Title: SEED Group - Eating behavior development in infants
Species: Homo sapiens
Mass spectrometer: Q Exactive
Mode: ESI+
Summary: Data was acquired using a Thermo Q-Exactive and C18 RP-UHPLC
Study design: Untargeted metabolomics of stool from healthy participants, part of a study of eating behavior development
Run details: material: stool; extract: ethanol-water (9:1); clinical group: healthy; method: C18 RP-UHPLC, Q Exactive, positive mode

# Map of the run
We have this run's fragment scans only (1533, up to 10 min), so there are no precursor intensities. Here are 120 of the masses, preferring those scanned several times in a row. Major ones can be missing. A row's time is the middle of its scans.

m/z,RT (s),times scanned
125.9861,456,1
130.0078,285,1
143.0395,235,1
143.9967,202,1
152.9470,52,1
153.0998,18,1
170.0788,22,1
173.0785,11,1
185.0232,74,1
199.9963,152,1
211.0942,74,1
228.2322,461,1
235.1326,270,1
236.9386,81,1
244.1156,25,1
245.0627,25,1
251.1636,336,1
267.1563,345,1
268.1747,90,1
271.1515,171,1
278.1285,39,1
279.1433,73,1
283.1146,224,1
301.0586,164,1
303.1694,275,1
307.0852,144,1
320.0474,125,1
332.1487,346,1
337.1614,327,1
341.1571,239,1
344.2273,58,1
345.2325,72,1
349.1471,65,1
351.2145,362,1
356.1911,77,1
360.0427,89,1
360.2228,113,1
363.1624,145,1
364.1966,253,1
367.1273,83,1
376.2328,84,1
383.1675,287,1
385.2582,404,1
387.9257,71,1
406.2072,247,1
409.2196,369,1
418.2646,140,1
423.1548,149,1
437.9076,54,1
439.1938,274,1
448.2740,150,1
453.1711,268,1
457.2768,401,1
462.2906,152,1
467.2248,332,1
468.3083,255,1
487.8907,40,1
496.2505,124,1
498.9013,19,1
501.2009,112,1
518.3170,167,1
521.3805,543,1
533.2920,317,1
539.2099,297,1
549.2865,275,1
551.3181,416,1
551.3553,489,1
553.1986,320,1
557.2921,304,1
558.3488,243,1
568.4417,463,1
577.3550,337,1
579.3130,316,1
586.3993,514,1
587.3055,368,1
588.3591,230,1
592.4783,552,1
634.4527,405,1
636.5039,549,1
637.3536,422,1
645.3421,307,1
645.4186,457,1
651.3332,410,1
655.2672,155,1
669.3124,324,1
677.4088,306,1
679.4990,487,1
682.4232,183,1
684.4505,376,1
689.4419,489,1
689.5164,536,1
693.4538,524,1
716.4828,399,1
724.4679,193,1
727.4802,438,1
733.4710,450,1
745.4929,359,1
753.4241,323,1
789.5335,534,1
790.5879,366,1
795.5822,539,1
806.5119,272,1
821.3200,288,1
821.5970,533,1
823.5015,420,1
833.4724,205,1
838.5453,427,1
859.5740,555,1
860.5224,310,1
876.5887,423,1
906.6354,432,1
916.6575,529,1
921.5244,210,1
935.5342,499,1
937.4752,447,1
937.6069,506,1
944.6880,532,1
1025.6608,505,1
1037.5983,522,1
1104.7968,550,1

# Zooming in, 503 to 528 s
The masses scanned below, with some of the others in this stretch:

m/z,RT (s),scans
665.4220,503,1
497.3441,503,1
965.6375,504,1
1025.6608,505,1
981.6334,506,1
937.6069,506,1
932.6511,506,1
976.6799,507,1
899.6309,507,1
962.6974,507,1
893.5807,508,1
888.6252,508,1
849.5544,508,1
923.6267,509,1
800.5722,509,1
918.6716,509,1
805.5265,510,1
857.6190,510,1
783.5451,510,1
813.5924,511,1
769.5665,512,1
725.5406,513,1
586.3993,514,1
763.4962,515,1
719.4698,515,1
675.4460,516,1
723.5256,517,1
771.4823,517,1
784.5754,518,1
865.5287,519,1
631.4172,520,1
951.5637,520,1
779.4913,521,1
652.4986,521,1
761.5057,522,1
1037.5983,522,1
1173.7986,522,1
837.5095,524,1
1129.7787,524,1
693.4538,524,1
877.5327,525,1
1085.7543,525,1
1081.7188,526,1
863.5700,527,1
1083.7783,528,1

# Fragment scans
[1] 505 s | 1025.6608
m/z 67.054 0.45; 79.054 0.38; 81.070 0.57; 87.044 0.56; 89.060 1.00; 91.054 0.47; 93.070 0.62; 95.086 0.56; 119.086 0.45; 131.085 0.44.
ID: By mass alone: 131.085 C10H11+, 119.086 C9H11+, 95.086 C7H11+, 93.070 C7H9+, 91.054 C7H7+, 89.060 C4H9O2+, 87.044 C4H7O2+, 81.070 C6H9+, 79.054 C6H7+, 67.054 C5H7+. Often a marker: 91.054 (benzyl or tropylium), 89.060 (polyethylene glycol unit); isomers are possible.

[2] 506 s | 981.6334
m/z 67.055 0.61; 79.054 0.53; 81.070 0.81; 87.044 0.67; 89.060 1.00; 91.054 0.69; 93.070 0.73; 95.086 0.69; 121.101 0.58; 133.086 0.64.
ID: By mass alone: 121.101 C9H13+, 95.086 C7H11+, 93.070 C7H9+, 91.054 C7H7+, 89.060 C4H9O2+, 87.044 C4H7O2+, 81.070 C6H9+, 79.054 C6H7+, 67.055 C5H7+. Often a marker: 91.054 (benzyl or tropylium), 89.060 (polyethylene glycol unit); isomers are possible.

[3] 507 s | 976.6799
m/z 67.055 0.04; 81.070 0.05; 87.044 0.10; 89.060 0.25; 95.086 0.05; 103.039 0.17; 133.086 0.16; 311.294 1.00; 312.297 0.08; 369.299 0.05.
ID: By mass alone: 103.039 C4H7O3+, 89.060 C4H9O2+, 87.044 C4H7O2+, 81.070 C6H9+. Often a marker: 89.060 (polyethylene glycol unit); isomers are possible.

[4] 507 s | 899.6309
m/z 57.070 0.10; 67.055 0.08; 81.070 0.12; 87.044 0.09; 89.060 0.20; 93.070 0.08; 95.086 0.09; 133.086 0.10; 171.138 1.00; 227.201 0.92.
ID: Ion formula probably C46H91O16+. Another ion of the same compound would help confirm this. Estimated probability 0.56.
Peaks: 227.201 C14H27O2+; 171.138 C10H19O2+; 95.086 C7H11+; 93.070 C7H9+; 89.060 C4H9O2+; 87.044 C4H7O2+; 81.070 C6H9+; 67.055 C5H7+; 57.070 C4H9+

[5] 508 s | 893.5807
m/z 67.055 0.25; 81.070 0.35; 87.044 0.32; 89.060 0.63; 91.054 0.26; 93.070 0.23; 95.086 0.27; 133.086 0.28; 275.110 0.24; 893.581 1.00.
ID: Tentatively CCCCCCCCCCCCCCCCCC(=O)OCCOCCOCCOCCOCCOCCOCCOCCOCCOCCOCCOCCOCC(=O)O or a related isomer (C44H86O16, [M+Na]+). Estimated probability 0.62. Class: Carboxylic acids and derivatives. Another ion of the same compound would help confirm this.
Peaks: 893.581 C44H86NaO16+ (precursor); 275.110 C10H20NaO7+; 95.086 C7H11+; 93.070 C7H9+; 91.054 C7H7+; 89.060 C4H9O2+; 87.044 C4H7O2+; 81.070 C6H9+; 67.055 C5H7+

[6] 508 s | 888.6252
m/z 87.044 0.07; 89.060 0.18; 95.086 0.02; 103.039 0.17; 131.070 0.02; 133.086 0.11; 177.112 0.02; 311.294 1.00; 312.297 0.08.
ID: Appears at about the same time as scan 5, and the two masses fit one molecule, C44H86O16, as [M+Na]+ there and [M+NH4]+ here. Tentatively CCCCCCCCCCCCCCCCCC(=O)OCCOCCOCCOCCOCCOCCOCCOCCOCCOCCOCCOCCOCC(=O)O or a related isomer (C44H86O16, [M+NH4]+). Estimated probability 0.68.
Peaks: 311.294 C20H39O2+; 103.039 C4H7O3+; 89.060 C4H9O2+; 87.044 C4H7O2+

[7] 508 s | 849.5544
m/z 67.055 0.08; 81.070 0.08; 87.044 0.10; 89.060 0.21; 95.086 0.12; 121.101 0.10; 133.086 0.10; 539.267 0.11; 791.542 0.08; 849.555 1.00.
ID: C42H82NaO15+; most likely C42H82O15 as [M+Na]+. No structure assigned. A better scan would help confirm this. Estimated probability 0.86.
Peaks: 849.555 C42H82NaO15+ (precursor); 539.267 C22H44NaO13+; 121.101 C9H13+; 95.086 C7H11+; 89.060 C4H9O2+; 87.044 C4H7O2+; 81.070 C6H9+; 67.055 C5H7+
Ranked candidates for C42H82O15 [M+Na]+: CCCCCCCCCCCCCCCCCC(=O)OCCOCCOCCOCCOCCOCCOCCOCCOCCOCCOCCOCC(=O)O 39%; something else 61%

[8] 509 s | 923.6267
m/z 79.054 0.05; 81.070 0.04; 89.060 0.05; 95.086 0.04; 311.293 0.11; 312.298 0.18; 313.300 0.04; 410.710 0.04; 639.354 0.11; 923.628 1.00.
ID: Ion formula probably C46H92NaO16+. A better scan would help confirm this. Estimated probability 0.72.
Peaks: 923.628 C46H92NaO16+ (precursor); 639.354 C28H56NaO14+; 311.293 C20H39O2+; 95.086 C7H11+; 89.060 C4H9O2+; 81.070 C6H9+; 79.054 C6H7+
Ranked candidates for C46H92O16 [M+Na]+: CCCCCCCCCCCCCCCCCC(=O)OCCOCCOCCOCCOCCOCCOCCOCCOCCOCCOCCOCCOCCOCCO 29%; something else 71%

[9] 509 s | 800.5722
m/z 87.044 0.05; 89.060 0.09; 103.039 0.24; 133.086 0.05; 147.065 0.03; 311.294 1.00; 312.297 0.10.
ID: Likely CCCCCCCCCCCCCCCCCC(=O)OCCOCCOCCOCCOCCOCCOCCOCCOCCOCCOCC(=O)O or a close isomer (C40H78O14, [M+NH4]+). Estimated probability 0.74.
Peaks: 311.294 C20H39O2+; 103.039 C4H7O3+; 89.060 C4H9O2+; 87.044 C4H7O2+

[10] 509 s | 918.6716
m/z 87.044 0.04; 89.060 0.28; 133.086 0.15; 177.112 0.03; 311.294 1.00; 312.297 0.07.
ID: Likely CCCCCCCCCCCCCCCCCC(=O)OCCOCCOCCOCCOCCOCCOCCOCCOCCOCCOCCOCCOCCOCCO or a close isomer (C46H92O16, [M+NH4]+). Estimated probability 0.70. Class: Fatty Acyls.
Peaks: 311.294 C20H39O2+; 89.060 C4H9O2+; 87.044 C4H7O2+

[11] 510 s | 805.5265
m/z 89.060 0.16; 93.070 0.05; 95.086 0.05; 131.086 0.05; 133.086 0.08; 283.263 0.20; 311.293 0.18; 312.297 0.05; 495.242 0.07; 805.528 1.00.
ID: Elutes with scan 9, and the two masses fit one molecule, C40H78O14, as [M+NH4]+ there and [M+Na]+ here. So this ion is probably C40H78NaO14+.
Peaks: 805.528 C40H78NaO14+ (precursor); 311.293 C20H39O2+; 283.263 C18H35O2+; 131.086 C10H11+; 95.086 C7H11+; 93.070 C7H9+; 89.060 C4H9O2+
Ranked candidates for C40H78O14 [M+Na]+: CCCCCCCCCCCCCCCCCC(=O)OCCOCCOCCOCCOCCOCCOCCOCCOCCOCCOCC(=O)O 39%; something else 61%

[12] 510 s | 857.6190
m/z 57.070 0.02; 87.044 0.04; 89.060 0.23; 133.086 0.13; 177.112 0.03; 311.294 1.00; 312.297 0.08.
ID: Ion formula probably C44H89O15+. Estimated probability 0.73.
Peaks: 311.294 C20H39O2+; 89.060 C4H9O2+

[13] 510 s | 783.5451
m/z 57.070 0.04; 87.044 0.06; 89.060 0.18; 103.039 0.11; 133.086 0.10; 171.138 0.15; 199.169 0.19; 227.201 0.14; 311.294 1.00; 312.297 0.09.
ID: Appears at about the same time as scan 9, and together they fit one molecule, C40H78O14, as [M+NH4]+ there and [M+H]+ here. Tentatively CCCCCCCCCCCCCCCCCC(=O)OCCOCCOCCOCCOCCOCCOCCOCCOCCOCCOCC(=O)O or a related isomer (C40H78O14, [M+H]+). Estimated probability 0.57.
Peaks: 311.294 C20H39O2+; 227.201 C14H27O2+; 199.169 C12H23O2+; 171.138 C10H19O2+; 103.039 C4H7O3+; 89.060 C4H9O2+; 87.044 C4H7O2+; 57.070 C4H9+

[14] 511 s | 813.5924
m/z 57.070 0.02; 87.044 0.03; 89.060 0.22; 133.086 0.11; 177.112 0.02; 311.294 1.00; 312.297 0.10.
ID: Tentatively CCCCCCCCCCCCCCCCCC(=O)OCCOCCOCCOCCOCCOCCOCCOCCOCCOCCOCCOCCO or a related isomer (C42H84O14, [M+H]+). Estimated probability 0.68. Class: Fatty Acyls.
Peaks: 311.294 C20H39O2+; 89.060 C4H9O2+

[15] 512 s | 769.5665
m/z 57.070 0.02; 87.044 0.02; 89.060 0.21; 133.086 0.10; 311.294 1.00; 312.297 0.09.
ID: Tentatively CCCCCCCCCCCCCCCCCC(=O)OCCOCCOCCOCCOCCOCCOCCOCCOCCOCCOCCO or a related isomer (C40H80O13, [M+H]+). Estimated probability 0.67.
Peaks: 311.294 C20H39O2+; 89.060 C4H9O2+

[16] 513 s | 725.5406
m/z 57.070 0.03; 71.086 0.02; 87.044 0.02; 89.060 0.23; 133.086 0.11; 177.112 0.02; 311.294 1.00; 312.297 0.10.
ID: Tentatively CCCCCCCCCCCCCCCCCC(=O)OCCOCCOCCOCCOCCOCCOCCOCCOCCOCCO or a related isomer (C38H76O12, [M+H]+). Estimated probability 0.57.
Peaks: 311.294 C20H39O2+; 89.060 C4H9O2+

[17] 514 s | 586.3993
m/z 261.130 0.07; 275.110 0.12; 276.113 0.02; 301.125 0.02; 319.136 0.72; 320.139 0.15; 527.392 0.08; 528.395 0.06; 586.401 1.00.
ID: Tentatively CCCCCCCCCCCCCCCCCC(=O)OCCOCCOCCOCCOCCOCC(=O)O or a related isomer (C30H58O9, [M+Na]+). The selected precursor is its M+1 isotope peak. Estimated probability 0.66.

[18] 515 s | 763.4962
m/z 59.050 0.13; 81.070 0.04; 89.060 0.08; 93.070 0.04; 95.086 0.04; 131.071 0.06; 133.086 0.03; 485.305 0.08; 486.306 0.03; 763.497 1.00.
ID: Comes out with scan 16, and together they fit one molecule, C38H76O12, as [M+H]+ there and [M+K]+ here. From this scan alone: By mass alone: 131.071 C6H11O3+, 95.086 C7H11+, 93.070 C7H9+, 89.060 C4H9O2+, 81.070 C6H9+, 59.050 C3H7O+. Often a marker: 89.060 (polyethylene glycol unit); isomers are possible.

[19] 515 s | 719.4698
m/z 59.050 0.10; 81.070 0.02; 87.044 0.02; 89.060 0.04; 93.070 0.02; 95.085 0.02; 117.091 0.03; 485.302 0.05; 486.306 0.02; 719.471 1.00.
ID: By mass alone: 117.091 C6H13O2+, 95.085 C7H11+, 93.070 C7H9+, 89.060 C4H9O2+, 87.044 C4H7O2+, 81.070 C6H9+, 59.050 C3H7O+. Often a marker: 89.060 (polyethylene glycol unit); isomers are possible.

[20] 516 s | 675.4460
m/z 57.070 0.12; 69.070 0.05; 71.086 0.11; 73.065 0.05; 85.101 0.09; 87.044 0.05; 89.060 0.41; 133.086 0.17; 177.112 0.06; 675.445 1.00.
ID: By mass alone: 89.060 C4H9O2+, 87.044 C4H7O2+, 85.101 C6H13+, 73.065 C4H9O+, 71.086 C5H11+, 69.070 C5H9+, 57.070 C4H9+. Often a marker: 89.060 (polyethylene glycol unit); isomers are possible.

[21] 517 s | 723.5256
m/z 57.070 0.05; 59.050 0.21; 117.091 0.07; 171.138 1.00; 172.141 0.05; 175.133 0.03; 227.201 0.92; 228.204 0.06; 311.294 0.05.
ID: Ion formula probably C38H75O12+. Another ion of the same compound would help confirm this. Estimated probability 0.57.
Peaks: 311.294 C20H39O2+; 227.201 C14H27O2+; 171.138 C10H19O2+; 117.091 C6H13O2+; 59.050 C3H7O+; 57.070 C4H9+

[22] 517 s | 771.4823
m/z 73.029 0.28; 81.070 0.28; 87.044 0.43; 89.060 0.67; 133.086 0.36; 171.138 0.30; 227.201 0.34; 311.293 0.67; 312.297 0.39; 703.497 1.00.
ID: By mass alone: 171.138 C10H19O2+, 89.060 C4H9O2+, 87.044 C4H7O2+, 81.070 C6H9+, 73.029 C3H5O2+. Often a marker: 89.060 (polyethylene glycol unit); isomers are possible.

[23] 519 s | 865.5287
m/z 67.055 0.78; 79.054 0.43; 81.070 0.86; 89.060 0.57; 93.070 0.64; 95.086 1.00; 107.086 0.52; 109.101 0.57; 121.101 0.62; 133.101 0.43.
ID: By mass alone: 121.101 C9H13+, 109.101 C8H13+, 107.086 C8H11+, 95.086 C7H11+, 93.070 C7H9+, 89.060 C4H9O2+, 81.070 C6H9+, 79.054 C6H7+, 67.055 C5H7+. Often a marker: 89.060 (polyethylene glycol unit); isomers are possible.

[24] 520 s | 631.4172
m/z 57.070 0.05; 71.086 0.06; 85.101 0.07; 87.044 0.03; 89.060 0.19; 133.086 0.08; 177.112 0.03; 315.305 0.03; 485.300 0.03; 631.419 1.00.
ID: By mass alone: 89.060 C4H9O2+, 87.044 C4H7O2+, 85.101 C6H13+, 71.086 C5H11+, 57.070 C4H9+. Often a marker: 89.060 (polyethylene glycol unit); isomers are possible. Formula candidates: C32H59N2O10+, score 0.14; C35H60NaO8+, score 0.10.

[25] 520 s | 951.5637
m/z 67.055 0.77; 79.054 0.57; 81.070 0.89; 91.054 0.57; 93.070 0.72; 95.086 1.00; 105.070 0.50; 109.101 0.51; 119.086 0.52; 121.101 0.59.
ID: By mass alone: 121.101 C9H13+, 119.086 C9H11+, 109.101 C8H13+, 105.070 C8H9+, 95.086 C7H11+, 93.070 C7H9+, 91.054 C7H7+, 81.070 C6H9+, 79.054 C6H7+, 67.055 C5H7+. Often a marker: 91.054 (benzyl or tropylium); isomers are possible.

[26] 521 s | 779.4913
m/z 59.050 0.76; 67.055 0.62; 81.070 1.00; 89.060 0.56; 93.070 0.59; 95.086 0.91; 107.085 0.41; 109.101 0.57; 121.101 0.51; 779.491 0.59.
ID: By mass alone: 121.101 C9H13+, 109.101 C8H13+, 107.085 C8H11+, 95.086 C7H11+, 93.070 C7H9+, 89.060 C4H9O2+, 81.070 C6H9+, 67.055 C5H7+, 59.050 C3H7O+. Often a marker: 89.060 (polyethylene glycol unit); isomers are possible.

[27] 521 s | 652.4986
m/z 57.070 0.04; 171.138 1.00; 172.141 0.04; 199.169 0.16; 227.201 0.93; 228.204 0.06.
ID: Tentatively CCCCCCCCCCCC(=O)OCCOCCOCCOCCOCCOCCOCCOC(=O)CCCCCCC or a related isomer (C34H66O10, [M+NH4]+). Estimated probability 0.52.
Peaks: 227.201 C14H27O2+; 199.169 C12H23O2+; 171.138 C10H19O2+

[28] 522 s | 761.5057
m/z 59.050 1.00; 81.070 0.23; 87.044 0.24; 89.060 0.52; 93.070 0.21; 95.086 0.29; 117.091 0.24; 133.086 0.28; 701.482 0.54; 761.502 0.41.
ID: By mass alone: 117.091 C6H13O2+, 95.086 C7H11+, 93.070 C7H9+, 89.060 C4H9O2+, 87.044 C4H7O2+, 81.070 C6H9+, 59.050 C3H7O+. Often a marker: 89.060 (polyethylene glycol unit); isomers are possible.

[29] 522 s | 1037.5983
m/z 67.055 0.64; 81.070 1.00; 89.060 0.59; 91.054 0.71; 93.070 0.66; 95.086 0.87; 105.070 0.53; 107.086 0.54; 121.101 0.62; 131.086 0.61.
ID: By mass alone: 131.086 C10H11+, 121.101 C9H13+, 107.086 C8H11+, 105.070 C8H9+, 95.086 C7H11+, 93.070 C7H9+, 91.054 C7H7+, 89.060 C4H9O2+, 81.070 C6H9+, 67.055 C5H7+. Often a marker: 91.054 (benzyl or tropylium), 89.060 (polyethylene glycol unit); isomers are possible.

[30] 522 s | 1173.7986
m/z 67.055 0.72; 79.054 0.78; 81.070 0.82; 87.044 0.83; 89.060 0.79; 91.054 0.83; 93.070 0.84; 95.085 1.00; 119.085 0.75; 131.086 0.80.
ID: By mass alone: 131.086 C10H11+, 119.085 C9H11+, 95.085 C7H11+, 93.070 C7H9+, 91.054 C7H7+, 89.060 C4H9O2+, 87.044 C4H7O2+, 81.070 C6H9+, 79.054 C6H7+, 67.055 C5H7+. Often a marker: 91.054 (benzyl or tropylium), 89.060 (polyethylene glycol unit); isomers are possible.

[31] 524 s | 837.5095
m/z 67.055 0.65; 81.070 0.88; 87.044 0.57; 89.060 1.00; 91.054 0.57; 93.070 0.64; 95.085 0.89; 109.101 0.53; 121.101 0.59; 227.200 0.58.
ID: By mass alone: 121.101 C9H13+, 109.101 C8H13+, 95.085 C7H11+, 93.070 C7H9+, 91.054 C7H7+, 89.060 C4H9O2+, 87.044 C4H7O2+, 81.070 C6H9+, 67.055 C5H7+. Often a marker: 91.054 (benzyl or tropylium), 89.060 (polyethylene glycol unit); isomers are possible.

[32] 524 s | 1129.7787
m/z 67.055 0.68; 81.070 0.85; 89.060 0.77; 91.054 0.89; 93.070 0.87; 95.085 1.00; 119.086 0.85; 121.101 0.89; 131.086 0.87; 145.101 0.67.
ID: C56H114NaO20+; most likely C56H114O20 as [M+Na]+. No structure assigned. Another ion of the same compound would help confirm this. Estimated probability 0.71.
Peaks: 145.101 C11H13+; 131.086 C10H11+; 121.101 C9H13+; 119.086 C9H11+; 95.085 C7H11+; 93.070 C7H9+; 91.054 C7H7+; 89.060 C4H9O2+; 81.070 C6H9+; 67.055 C5H7+

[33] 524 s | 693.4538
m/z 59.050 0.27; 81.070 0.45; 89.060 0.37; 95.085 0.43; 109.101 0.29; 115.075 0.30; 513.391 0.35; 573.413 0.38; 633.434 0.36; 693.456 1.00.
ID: C37H66NaO10+; most likely C37H66O10 as [M+Na]+. No structure assigned. Estimated probability 0.77.
Peaks: 693.456 C37H66NaO10+ (precursor); 633.434 C35H62NaO8+ loss of C2H4O2; 513.391 C31H54NaO4+ loss of C6H12O6; 115.075 C6H11O2+; 109.101 C8H13+; 95.085 C7H11+; 81.070 C6H9+; 59.050 C3H7O+

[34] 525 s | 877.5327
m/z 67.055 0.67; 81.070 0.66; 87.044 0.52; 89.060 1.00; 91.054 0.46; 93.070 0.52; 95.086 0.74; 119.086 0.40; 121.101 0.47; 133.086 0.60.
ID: By mass alone: 121.101 C9H13+, 119.086 C9H11+, 95.086 C7H11+, 93.070 C7H9+, 91.054 C7H7+, 89.060 C4H9O2+, 87.044 C4H7O2+, 81.070 C6H9+, 67.055 C5H7+. Often a marker: 91.054 (benzyl or tropylium), 89.060 (polyethylene glycol unit); isomers are possible.

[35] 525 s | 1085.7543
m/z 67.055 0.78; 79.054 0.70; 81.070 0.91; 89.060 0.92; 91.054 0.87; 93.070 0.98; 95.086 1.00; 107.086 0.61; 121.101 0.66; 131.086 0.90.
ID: C54H110NaO19+; most likely C54H110O19 as [M+Na]+. No structure assigned. Another ion of the same compound would help confirm this. Estimated probability 0.79.
Peaks: 131.086 C10H11+; 121.101 C9H13+; 107.086 C8H11+; 95.086 C7H11+; 93.070 C7H9+; 91.054 C7H7+; 89.060 C4H9O2+; 81.070 C6H9+; 79.054 C6H7+; 67.055 C5H7+

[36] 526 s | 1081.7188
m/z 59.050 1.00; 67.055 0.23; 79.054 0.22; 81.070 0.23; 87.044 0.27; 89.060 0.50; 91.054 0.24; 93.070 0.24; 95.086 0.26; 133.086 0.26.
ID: By mass alone: 95.086 C7H11+, 93.070 C7H9+, 91.054 C7H7+, 89.060 C4H9O2+, 87.044 C4H7O2+, 81.070 C6H9+, 79.054 C6H7+, 67.055 C5H7+, 59.050 C3H7O+. Often a marker: 91.054 (benzyl or tropylium), 89.060 (polyethylene glycol unit); isomers are possible.

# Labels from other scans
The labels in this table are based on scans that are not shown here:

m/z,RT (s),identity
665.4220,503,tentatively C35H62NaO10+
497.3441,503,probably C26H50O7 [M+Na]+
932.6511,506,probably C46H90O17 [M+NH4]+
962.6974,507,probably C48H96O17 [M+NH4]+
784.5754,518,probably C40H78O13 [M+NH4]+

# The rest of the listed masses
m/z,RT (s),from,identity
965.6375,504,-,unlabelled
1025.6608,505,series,"likely a PEG-type polymer or detergent, in a series 44.026 Da apart in neutral mass"
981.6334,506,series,"likely a PEG-type polymer or detergent, in a series 44.026 Da apart in neutral mass"
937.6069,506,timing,probably [M+Na]+ of the molecule that gives 932.6511 (C46H90O17)
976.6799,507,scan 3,unlabelled
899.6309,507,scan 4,tentatively C46H91O16+
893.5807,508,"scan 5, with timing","probably [M+Na]+ of the molecule that gives 888.6252 (C44H86O16), usually a lab contaminant"
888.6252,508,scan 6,"tentatively CCCCCCCCCCCCCCCCCC(=O)OCCOCCOCCOCCOCCOCCOCCOCCOCCOCCOCCOCCOCC(=O)O or an isomer, C44H86O16 [M+NH4]+, usually a lab contaminant"
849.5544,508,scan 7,"probably C42H82O15 [M+Na]+, in a PEG-type series, so probably a contaminant"
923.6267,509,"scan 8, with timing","probably [M+Na]+ of the molecule that gives 918.6716 (C46H92O16), usually a lab contaminant"
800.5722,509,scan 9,"likely CCCCCCCCCCCCCCCCCC(=O)OCCOCCOCCOCCOCCOCCOCCOCCOCCOCCOCC(=O)O or an isomer, C40H78O14 [M+NH4]+, usually a lab contaminant"
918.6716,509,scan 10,"likely CCCCCCCCCCCCCCCCCC(=O)OCCOCCOCCOCCOCCOCCOCCOCCOCCOCCOCCOCCOCCOCCO or an isomer, C46H92O16 [M+NH4]+, usually a lab contaminant"
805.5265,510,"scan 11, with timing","probably [M+Na]+ of the molecule that gives 800.5722 (C40H78O14), usually a lab contaminant"
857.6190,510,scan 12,tentatively C44H89O15+
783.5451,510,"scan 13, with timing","probably [M+H]+ of the molecule that gives 800.5722 (C40H78O14), usually a lab contaminant"
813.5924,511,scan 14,"tentatively CCCCCCCCCCCCCCCCCC(=O)OCCOCCOCCOCCOCCOCCOCCOCCOCCOCCOCCOCCO or an isomer, C42H84O14 [M+H]+, usually a lab contaminant"
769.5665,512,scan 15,"tentatively CCCCCCCCCCCCCCCCCC(=O)OCCOCCOCCOCCOCCOCCOCCOCCOCCOCCOCCO or an isomer, C40H80O13 [M+H]+, usually a lab contaminant"
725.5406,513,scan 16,"tentatively CCCCCCCCCCCCCCCCCC(=O)OCCOCCOCCOCCOCCOCCOCCOCCOCCOCCO or an isomer, C38H76O12 [M+H]+, usually a lab contaminant"
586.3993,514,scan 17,perhaps an isotope peak of C30H58NaO9+
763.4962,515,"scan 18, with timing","probably [M+K]+ of the molecule that gives 725.5406 (C38H76O12), usually a lab contaminant"
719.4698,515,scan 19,unlabelled
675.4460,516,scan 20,unlabelled
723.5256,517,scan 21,tentatively C38H75O12+
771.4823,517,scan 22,unlabelled
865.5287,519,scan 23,unlabelled
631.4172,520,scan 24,unlabelled
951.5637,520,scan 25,unlabelled
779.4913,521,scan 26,unlabelled
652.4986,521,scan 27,"tentatively CCCCCCCCCCCC(=O)OCCOCCOCCOCCOCCOCCOCCOC(=O)CCCCCCC or an isomer, C34H66O10 [M+NH4]+, usually a lab contaminant"
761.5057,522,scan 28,unlabelled
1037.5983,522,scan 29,unlabelled
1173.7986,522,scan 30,unlabelled
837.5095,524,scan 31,unlabelled
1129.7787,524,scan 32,probably C56H114O20 [M+Na]+
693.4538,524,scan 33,probably C37H66O10 [M+Na]+
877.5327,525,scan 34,unlabelled
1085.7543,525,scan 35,probably C54H110O19 [M+Na]+
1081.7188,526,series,"likely a PEG-type polymer or detergent, in a series 44.026 Da apart in neutral mass"
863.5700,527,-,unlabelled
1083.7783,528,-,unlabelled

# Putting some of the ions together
- At 506 s, 2 masses probably come from one molecule, C46H90O17: 932.6511 [M+NH4]+ and 937.6069 [M+Na]+.
- At 508 s, 2 masses probably come from one molecule, tentatively CCCCCCCCCCCCCCCCCC(=O)OCCOCCOCCOCCOCCOCCOCCOCCOCCOCCOCCOCCOCC(=O)O or an isomer (C44H86O16), usually a lab contaminant: 888.6252 [M+NH4]+ and 893.5807 [M+Na]+.
- At 509 s, 3 masses probably come from one molecule, likely CCCCCCCCCCCCCCCCCC(=O)OCCOCCOCCOCCOCCOCCOCCOCCOCCOCCOCC(=O)O or an isomer (C40H78O14), usually a lab contaminant: 800.5722 [M+NH4]+, 783.5451 [M+H]+ and 805.5265 [M+Na]+.
- At 509 s, 2 masses probably come from one molecule, likely CCCCCCCCCCCCCCCCCC(=O)OCCOCCOCCOCCOCCOCCOCCOCCOCCOCCOCCOCCOCCOCCO or an isomer (C46H92O16), usually a lab contaminant: 918.6716 [M+NH4]+ and 923.6267 [M+Na]+.
- At 513 s, 2 masses probably come from one molecule, tentatively CCCCCCCCCCCCCCCCCC(=O)OCCOCCOCCOCCOCCOCCOCCOCCOCCOCCO or an isomer (C38H76O12), usually a lab contaminant: 725.5406 [M+H]+ and 763.4962 [M+K]+.